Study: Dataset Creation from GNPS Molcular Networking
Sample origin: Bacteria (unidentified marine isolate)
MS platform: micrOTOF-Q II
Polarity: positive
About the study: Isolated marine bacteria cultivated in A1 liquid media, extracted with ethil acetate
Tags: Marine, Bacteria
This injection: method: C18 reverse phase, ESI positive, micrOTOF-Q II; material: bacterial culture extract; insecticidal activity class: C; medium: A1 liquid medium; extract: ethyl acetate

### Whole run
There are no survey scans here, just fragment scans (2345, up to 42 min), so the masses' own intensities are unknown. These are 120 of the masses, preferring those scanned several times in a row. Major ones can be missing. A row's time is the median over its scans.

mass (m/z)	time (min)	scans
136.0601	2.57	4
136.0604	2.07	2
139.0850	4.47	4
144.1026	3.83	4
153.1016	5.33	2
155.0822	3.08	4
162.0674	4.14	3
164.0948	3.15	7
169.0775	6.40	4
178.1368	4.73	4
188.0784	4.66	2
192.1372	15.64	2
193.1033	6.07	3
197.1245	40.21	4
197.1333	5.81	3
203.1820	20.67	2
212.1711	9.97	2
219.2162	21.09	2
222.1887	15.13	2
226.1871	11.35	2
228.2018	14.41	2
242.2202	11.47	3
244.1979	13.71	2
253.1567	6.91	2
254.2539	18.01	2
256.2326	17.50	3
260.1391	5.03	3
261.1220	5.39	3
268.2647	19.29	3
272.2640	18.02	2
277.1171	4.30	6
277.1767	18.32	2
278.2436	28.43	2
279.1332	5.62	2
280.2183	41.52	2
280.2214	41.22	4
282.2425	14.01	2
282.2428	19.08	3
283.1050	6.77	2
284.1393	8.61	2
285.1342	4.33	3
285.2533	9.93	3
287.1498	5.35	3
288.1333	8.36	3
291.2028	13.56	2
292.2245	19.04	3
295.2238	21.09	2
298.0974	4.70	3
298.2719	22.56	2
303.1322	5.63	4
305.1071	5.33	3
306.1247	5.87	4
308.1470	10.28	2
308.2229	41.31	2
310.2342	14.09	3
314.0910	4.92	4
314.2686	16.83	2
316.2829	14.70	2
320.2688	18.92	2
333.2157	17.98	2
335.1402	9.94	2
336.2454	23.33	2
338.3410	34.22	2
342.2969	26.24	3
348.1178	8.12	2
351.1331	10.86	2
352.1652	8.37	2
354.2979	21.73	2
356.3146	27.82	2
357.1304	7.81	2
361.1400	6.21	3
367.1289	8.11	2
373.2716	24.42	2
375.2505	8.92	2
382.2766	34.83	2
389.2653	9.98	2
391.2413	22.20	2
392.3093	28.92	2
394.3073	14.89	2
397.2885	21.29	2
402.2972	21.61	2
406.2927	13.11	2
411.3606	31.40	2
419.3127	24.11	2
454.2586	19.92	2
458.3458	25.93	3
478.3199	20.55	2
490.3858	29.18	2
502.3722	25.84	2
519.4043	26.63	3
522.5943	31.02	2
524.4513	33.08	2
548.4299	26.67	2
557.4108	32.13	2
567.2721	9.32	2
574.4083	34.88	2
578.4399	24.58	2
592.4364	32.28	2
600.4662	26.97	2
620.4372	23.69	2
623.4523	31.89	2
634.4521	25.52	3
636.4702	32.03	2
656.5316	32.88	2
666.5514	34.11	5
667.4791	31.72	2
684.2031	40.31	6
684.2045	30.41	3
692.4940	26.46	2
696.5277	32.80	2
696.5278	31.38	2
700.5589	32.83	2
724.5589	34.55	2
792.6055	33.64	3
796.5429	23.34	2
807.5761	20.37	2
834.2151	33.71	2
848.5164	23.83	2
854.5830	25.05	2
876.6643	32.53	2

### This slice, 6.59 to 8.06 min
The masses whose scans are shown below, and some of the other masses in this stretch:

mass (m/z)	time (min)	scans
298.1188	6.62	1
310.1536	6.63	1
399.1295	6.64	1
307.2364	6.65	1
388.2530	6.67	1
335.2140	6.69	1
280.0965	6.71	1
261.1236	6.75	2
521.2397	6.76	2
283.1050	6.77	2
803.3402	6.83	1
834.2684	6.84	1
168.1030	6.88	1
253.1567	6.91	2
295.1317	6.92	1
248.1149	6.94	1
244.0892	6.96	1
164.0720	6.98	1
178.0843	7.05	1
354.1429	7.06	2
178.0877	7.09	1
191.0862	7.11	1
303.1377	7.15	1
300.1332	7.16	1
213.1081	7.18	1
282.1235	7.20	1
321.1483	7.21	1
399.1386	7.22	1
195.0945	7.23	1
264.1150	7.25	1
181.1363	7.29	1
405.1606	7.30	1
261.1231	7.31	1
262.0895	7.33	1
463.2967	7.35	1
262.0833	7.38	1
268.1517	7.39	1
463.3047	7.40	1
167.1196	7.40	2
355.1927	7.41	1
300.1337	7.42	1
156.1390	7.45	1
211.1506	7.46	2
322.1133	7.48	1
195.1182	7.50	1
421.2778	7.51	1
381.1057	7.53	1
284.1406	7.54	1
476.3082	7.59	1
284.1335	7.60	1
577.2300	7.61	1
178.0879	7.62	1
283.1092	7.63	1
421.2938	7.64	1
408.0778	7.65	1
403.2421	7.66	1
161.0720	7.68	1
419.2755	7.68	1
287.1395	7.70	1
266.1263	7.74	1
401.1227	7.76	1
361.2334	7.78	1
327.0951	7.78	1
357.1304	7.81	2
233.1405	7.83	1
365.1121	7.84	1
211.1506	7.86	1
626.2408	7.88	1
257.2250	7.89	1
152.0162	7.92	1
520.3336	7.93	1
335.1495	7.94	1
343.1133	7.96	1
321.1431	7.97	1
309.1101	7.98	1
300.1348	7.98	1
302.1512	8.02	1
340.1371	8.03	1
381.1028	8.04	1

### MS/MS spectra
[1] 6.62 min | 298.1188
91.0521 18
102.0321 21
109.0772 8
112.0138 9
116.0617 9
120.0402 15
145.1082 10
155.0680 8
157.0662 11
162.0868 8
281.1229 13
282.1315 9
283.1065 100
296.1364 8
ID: Tentative composition C16H16N3O3+.

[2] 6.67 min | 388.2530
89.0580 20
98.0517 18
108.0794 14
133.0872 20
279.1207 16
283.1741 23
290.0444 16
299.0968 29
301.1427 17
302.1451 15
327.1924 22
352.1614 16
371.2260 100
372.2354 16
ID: Precursor loses NH3 to 371.2260. Low-mass fragments fit 89.0580 C4H9O2+. Possible markers: 89.0580 (polyethylene glycol unit).

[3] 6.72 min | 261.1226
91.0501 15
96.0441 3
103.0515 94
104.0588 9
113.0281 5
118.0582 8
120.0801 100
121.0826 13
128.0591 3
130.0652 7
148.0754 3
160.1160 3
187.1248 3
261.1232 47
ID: Fragments: 120.0801 C8H10N+, 103.0515 C3H7N2O2+, 91.0501 C2H7N2O2+. C14H17N2O3+; most likely C14H16N2O3 as [M+H]+. No structure assigned. Confidence 0.84. Class: Carboxylic acids and derivatives.

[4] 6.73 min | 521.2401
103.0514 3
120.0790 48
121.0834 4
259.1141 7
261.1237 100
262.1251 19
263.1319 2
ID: Comes out with scan 3, and the two masses fit one molecule, C14H16N2O3, as [M+H]+ there and [2M+H]+ here. So this ion is probably C28H33N4O6+.

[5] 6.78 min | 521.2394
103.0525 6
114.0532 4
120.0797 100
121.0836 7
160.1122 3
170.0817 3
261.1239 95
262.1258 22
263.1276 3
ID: Comes out with scan 3, and the two masses fit one molecule, C14H16N2O3, as [M+H]+ there and [2M+H]+ here. That would make the ion C28H33N4O6+.

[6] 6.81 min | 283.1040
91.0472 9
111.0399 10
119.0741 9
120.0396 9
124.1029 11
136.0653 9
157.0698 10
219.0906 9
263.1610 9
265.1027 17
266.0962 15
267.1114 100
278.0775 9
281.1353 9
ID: Comes out with scan 3, and the two masses fit one molecule, C14H16N2O3, as [M+H]+ there and [M+Na]+ here. The ion is then C14H16N2NaO3+.

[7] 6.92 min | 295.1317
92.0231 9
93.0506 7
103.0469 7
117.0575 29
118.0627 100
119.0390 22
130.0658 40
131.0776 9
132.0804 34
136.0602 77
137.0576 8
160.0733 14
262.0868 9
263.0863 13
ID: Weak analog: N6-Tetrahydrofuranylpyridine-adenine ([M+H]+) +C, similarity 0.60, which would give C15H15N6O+.

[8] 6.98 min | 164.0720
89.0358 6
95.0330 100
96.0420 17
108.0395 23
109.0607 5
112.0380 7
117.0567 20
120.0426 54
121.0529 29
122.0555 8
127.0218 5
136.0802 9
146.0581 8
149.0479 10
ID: Fragment formulas: 146.0581 C9H8NO+, 120.0426 C7H6NO+, 112.0380 C5H6NO2+, 96.0420 C5H6NO+. C9H10NO2+; most likely C9H9NO2 as [M+H]+. No structure assigned. Confidence 0.74.

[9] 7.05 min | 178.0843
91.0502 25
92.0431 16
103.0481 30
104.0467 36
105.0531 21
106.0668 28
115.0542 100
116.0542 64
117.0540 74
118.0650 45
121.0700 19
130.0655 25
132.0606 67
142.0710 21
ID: Composition C10H12NO2+; not identified further. This scan alone may not settle the call. Some main peaks are unassigned, so the spectrum may be mixed.

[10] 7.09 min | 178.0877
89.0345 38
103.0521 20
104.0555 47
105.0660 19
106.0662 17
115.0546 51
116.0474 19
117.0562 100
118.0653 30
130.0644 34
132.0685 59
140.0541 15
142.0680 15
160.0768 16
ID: Peaks explained: 130.0644 C9H8N+, 115.0546 C9H7+. C10H12NO2+; most likely C10H11NO2 as [M+H]+. No structure assigned. Confidence 0.90.

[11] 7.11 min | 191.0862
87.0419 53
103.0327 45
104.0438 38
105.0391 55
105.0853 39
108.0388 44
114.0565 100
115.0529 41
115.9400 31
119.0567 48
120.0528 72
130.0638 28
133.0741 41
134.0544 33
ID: Precursor loses C3H2O3 to 105.0853.

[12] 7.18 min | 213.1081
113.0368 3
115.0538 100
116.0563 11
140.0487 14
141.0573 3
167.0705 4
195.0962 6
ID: Ranked ion formulas (unconfirmed): C10H17N2OS+ 0.44.

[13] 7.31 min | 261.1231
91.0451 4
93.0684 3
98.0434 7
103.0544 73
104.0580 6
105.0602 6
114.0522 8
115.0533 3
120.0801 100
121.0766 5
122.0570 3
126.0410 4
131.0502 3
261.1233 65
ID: Fragments: 120.0801 C8H10N+, 103.0544 C8H7+. C14H17N2O3+; most likely C14H16N2O3 as [M+H]+. No structure assigned. Confidence 0.94. Class: Carboxylic acids and derivatives.

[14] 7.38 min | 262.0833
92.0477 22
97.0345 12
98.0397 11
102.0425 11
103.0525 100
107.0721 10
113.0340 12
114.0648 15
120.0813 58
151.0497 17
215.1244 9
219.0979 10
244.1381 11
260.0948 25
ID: Ranked ion formulas (unconfirmed): C12H12N3O4+ 0.36.

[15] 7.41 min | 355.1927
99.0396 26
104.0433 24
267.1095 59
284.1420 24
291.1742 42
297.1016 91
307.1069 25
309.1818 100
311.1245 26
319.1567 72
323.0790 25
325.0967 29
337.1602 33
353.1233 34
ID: Precursor loses CH2O2 + H2O to 291.1742.

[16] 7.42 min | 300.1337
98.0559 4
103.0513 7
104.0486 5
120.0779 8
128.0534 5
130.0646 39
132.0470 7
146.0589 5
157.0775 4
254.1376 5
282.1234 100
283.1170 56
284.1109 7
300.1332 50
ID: Fragment formulas: 282.1234 C16H16N3O2+, 130.0646 C9H8N+. C16H18N3O3+; most likely C16H17N3O3 as [M+H]+. No structure assigned. Confidence 0.96.
Chance of each structure for C16H17N3O3 [M+H]+:
O=C1C2CC3(O)c4ccccc4NC3N2C(=O)C2CCCN12 (0.48)
none of these (0.52)

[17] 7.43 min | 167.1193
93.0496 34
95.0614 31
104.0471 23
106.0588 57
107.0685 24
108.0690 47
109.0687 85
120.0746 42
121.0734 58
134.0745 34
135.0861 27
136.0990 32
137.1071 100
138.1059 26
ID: Precursor loses CH2O to 137.1071. Tentative composition C9H15N2O+. This scan alone may not settle the call. Some main peaks are unassigned, so the spectrum may be mixed.

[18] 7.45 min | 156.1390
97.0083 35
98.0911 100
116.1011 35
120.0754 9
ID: Tentative composition C9H18NO+. Some main peaks are unassigned, so the spectrum may be mixed.

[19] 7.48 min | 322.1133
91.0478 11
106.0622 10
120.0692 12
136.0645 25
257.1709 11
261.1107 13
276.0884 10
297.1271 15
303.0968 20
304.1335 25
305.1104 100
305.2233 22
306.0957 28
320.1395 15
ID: Elutes with scan 16, and the two masses fit one molecule, C16H17N3O3, as [M+H]+ there and [M+Na]+ here. The ion is then C16H17N3NaO3+.

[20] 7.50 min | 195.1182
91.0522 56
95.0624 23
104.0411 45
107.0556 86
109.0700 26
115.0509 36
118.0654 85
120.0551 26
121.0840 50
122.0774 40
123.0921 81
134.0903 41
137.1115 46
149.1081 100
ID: Low-mass fragments fit 121.0840 C5H13O3+.

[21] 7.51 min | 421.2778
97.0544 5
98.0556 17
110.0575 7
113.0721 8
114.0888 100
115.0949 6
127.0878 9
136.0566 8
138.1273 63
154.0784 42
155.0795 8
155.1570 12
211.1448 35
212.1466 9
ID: Peaks explained: 138.1273 C9H16N+, 127.0878 C6H11N2O+. Tentative composition C22H37N4O4+. Confidence 0.65.

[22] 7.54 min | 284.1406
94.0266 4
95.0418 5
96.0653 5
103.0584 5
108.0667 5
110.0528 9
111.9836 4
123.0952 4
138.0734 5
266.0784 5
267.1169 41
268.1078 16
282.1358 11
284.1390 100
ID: Ranked ion formulas (unconfirmed): C13H22N3O2S+ 0.16.

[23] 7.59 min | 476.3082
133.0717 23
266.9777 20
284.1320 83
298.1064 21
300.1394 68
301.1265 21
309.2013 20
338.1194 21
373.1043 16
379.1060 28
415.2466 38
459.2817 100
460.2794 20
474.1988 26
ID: Precursor loses NH3 to 459.2817.

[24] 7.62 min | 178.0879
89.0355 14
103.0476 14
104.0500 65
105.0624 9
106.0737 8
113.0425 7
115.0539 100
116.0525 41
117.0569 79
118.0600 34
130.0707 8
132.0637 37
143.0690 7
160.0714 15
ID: Assigned product ions: 115.0539 C9H7+, 104.0500 C7H6N+. C10H12NO2+; most likely C10H11NO2 as [M+H]+. No structure assigned. Confidence 0.93.
Chance of each structure for C10H11NO2 [M+H]+:
5-Hydroxytryptophol, OCCc1c[nH]c2ccc(O)cc12 (0.10)
none of these (0.90)

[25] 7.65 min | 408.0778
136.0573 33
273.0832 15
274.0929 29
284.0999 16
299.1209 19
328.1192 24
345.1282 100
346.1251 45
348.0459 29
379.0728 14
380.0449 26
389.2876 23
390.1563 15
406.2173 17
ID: Precursor loses C2H4 to 380.0449, SO3 to 328.1192.

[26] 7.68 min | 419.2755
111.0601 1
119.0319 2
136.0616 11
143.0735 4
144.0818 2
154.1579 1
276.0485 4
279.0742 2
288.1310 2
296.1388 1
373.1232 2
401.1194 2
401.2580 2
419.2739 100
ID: Low-mass fragments fit 154.1579 C10H20N+.

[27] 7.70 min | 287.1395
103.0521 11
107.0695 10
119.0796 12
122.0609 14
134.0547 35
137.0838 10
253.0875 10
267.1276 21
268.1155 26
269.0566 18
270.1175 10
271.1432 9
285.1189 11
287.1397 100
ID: Low-mass fragments fit 119.0796 C4H11N2O2+, 107.0695 C4H11O3+.

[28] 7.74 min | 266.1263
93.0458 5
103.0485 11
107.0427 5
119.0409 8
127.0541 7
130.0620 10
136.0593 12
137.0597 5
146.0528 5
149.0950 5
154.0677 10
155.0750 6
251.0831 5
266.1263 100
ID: Unknown.

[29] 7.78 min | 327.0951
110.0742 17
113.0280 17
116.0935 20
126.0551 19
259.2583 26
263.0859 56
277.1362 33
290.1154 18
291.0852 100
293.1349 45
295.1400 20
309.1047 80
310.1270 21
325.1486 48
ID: No confident match or formula.

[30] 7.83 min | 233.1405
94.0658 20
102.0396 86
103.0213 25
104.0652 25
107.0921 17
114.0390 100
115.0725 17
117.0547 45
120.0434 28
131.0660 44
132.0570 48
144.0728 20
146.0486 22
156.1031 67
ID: Low-mass fragments fit 94.0658 C6H8N+.

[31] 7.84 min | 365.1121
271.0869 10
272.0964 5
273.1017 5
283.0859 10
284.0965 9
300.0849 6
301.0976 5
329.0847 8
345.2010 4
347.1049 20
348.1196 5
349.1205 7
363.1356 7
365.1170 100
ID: Ranked ion formulas (unconfirmed): C17H18FN2O6+ 0.29.

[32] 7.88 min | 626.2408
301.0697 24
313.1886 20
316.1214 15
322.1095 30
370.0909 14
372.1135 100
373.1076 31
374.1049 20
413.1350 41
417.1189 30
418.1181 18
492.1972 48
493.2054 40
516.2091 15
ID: Ranked ion formulas (unconfirmed): C24H40N3O16+ 0.16; C36H36NO9+ 0.10.

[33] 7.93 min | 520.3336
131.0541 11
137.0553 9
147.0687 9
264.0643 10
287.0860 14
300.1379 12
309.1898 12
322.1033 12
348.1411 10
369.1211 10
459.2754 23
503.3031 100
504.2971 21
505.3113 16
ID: Precursor loses NH3 to 503.3031.

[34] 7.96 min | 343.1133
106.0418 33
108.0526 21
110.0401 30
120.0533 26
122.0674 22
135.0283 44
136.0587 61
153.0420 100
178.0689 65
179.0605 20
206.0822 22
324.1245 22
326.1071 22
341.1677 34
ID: Ranked ion formulas (unconfirmed): C14H19N2O8+ 0.20.

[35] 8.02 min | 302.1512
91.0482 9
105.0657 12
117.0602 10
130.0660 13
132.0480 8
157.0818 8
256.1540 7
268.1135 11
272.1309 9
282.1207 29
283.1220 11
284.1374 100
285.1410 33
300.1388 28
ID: Precursor loses H2O to 284.1374.

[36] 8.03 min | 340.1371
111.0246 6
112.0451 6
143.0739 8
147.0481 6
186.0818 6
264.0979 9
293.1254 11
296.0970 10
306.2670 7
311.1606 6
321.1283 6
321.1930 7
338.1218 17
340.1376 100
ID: Unassigned.

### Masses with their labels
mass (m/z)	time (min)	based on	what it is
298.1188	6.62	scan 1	tentatively C16H16N3O3+
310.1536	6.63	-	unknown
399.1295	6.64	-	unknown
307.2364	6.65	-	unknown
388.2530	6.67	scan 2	unknown
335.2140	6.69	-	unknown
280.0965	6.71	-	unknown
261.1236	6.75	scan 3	probably C14H16N2O3 [M+H]+
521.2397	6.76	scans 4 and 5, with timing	probably [2M+H]+ of the molecule that gives 261.1236 (C14H16N2O3)
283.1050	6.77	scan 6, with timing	probably [M+Na]+ of the molecule that gives 261.1236 (C14H16N2O3)
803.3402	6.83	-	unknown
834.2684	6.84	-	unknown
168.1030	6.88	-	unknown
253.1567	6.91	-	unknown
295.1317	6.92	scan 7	unknown
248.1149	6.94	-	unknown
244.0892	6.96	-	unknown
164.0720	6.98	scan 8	probably C9H9NO2 [M+H]+
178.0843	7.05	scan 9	probably C10H12NO2+ (the spectrum may be mixed)
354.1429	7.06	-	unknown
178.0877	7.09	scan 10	probably C10H11NO2 [M+H]+
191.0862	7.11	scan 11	unknown
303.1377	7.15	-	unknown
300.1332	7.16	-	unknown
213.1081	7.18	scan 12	unknown
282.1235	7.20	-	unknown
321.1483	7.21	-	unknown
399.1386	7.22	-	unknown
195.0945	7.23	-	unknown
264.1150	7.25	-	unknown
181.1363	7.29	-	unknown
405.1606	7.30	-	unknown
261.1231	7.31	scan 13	probably C14H16N2O3 [M+H]+
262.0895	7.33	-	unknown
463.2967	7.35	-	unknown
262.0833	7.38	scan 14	unknown
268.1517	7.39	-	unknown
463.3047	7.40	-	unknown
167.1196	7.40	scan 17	tentatively C9H15N2O+ (the spectrum may be mixed)
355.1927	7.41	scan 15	unknown
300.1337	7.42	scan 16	probably C16H17N3O3 [M+H]+
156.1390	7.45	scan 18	tentatively C9H18NO+ (the spectrum may be mixed)
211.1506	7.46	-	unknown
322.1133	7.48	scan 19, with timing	probably [M+Na]+ of the molecule that gives 300.1337 (C16H17N3O3)
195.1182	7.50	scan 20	unknown
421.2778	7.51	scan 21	tentatively C22H37N4O4+
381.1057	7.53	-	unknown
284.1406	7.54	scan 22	unknown
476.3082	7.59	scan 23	unknown
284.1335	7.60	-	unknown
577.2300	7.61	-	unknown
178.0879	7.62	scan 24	probably C10H11NO2 [M+H]+
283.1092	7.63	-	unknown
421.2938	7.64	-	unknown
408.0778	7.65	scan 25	unknown
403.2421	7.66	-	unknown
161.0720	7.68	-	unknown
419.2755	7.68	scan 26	unknown
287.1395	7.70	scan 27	unknown
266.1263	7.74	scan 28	unknown
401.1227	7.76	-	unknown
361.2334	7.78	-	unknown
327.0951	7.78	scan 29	unknown
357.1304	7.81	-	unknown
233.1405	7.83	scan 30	unknown
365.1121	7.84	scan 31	unknown
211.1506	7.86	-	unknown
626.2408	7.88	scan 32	unknown
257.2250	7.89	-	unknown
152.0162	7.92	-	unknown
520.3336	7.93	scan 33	unknown
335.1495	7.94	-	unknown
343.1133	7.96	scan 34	unknown
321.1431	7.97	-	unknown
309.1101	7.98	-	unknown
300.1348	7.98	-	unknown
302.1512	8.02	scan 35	unknown
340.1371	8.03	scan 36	unknown
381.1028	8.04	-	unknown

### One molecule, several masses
- At 6.75 min, 3 masses probably come from one molecule, C14H16N2O3: 261.1236 [M+H]+, 283.1050 [M+Na]+ and 521.2397 [2M+H]+.
- At 7.42 min, 2 masses probably come from one molecule, C16H17N3O3: 300.1337 [M+H]+ and 322.1133 [M+Na]+.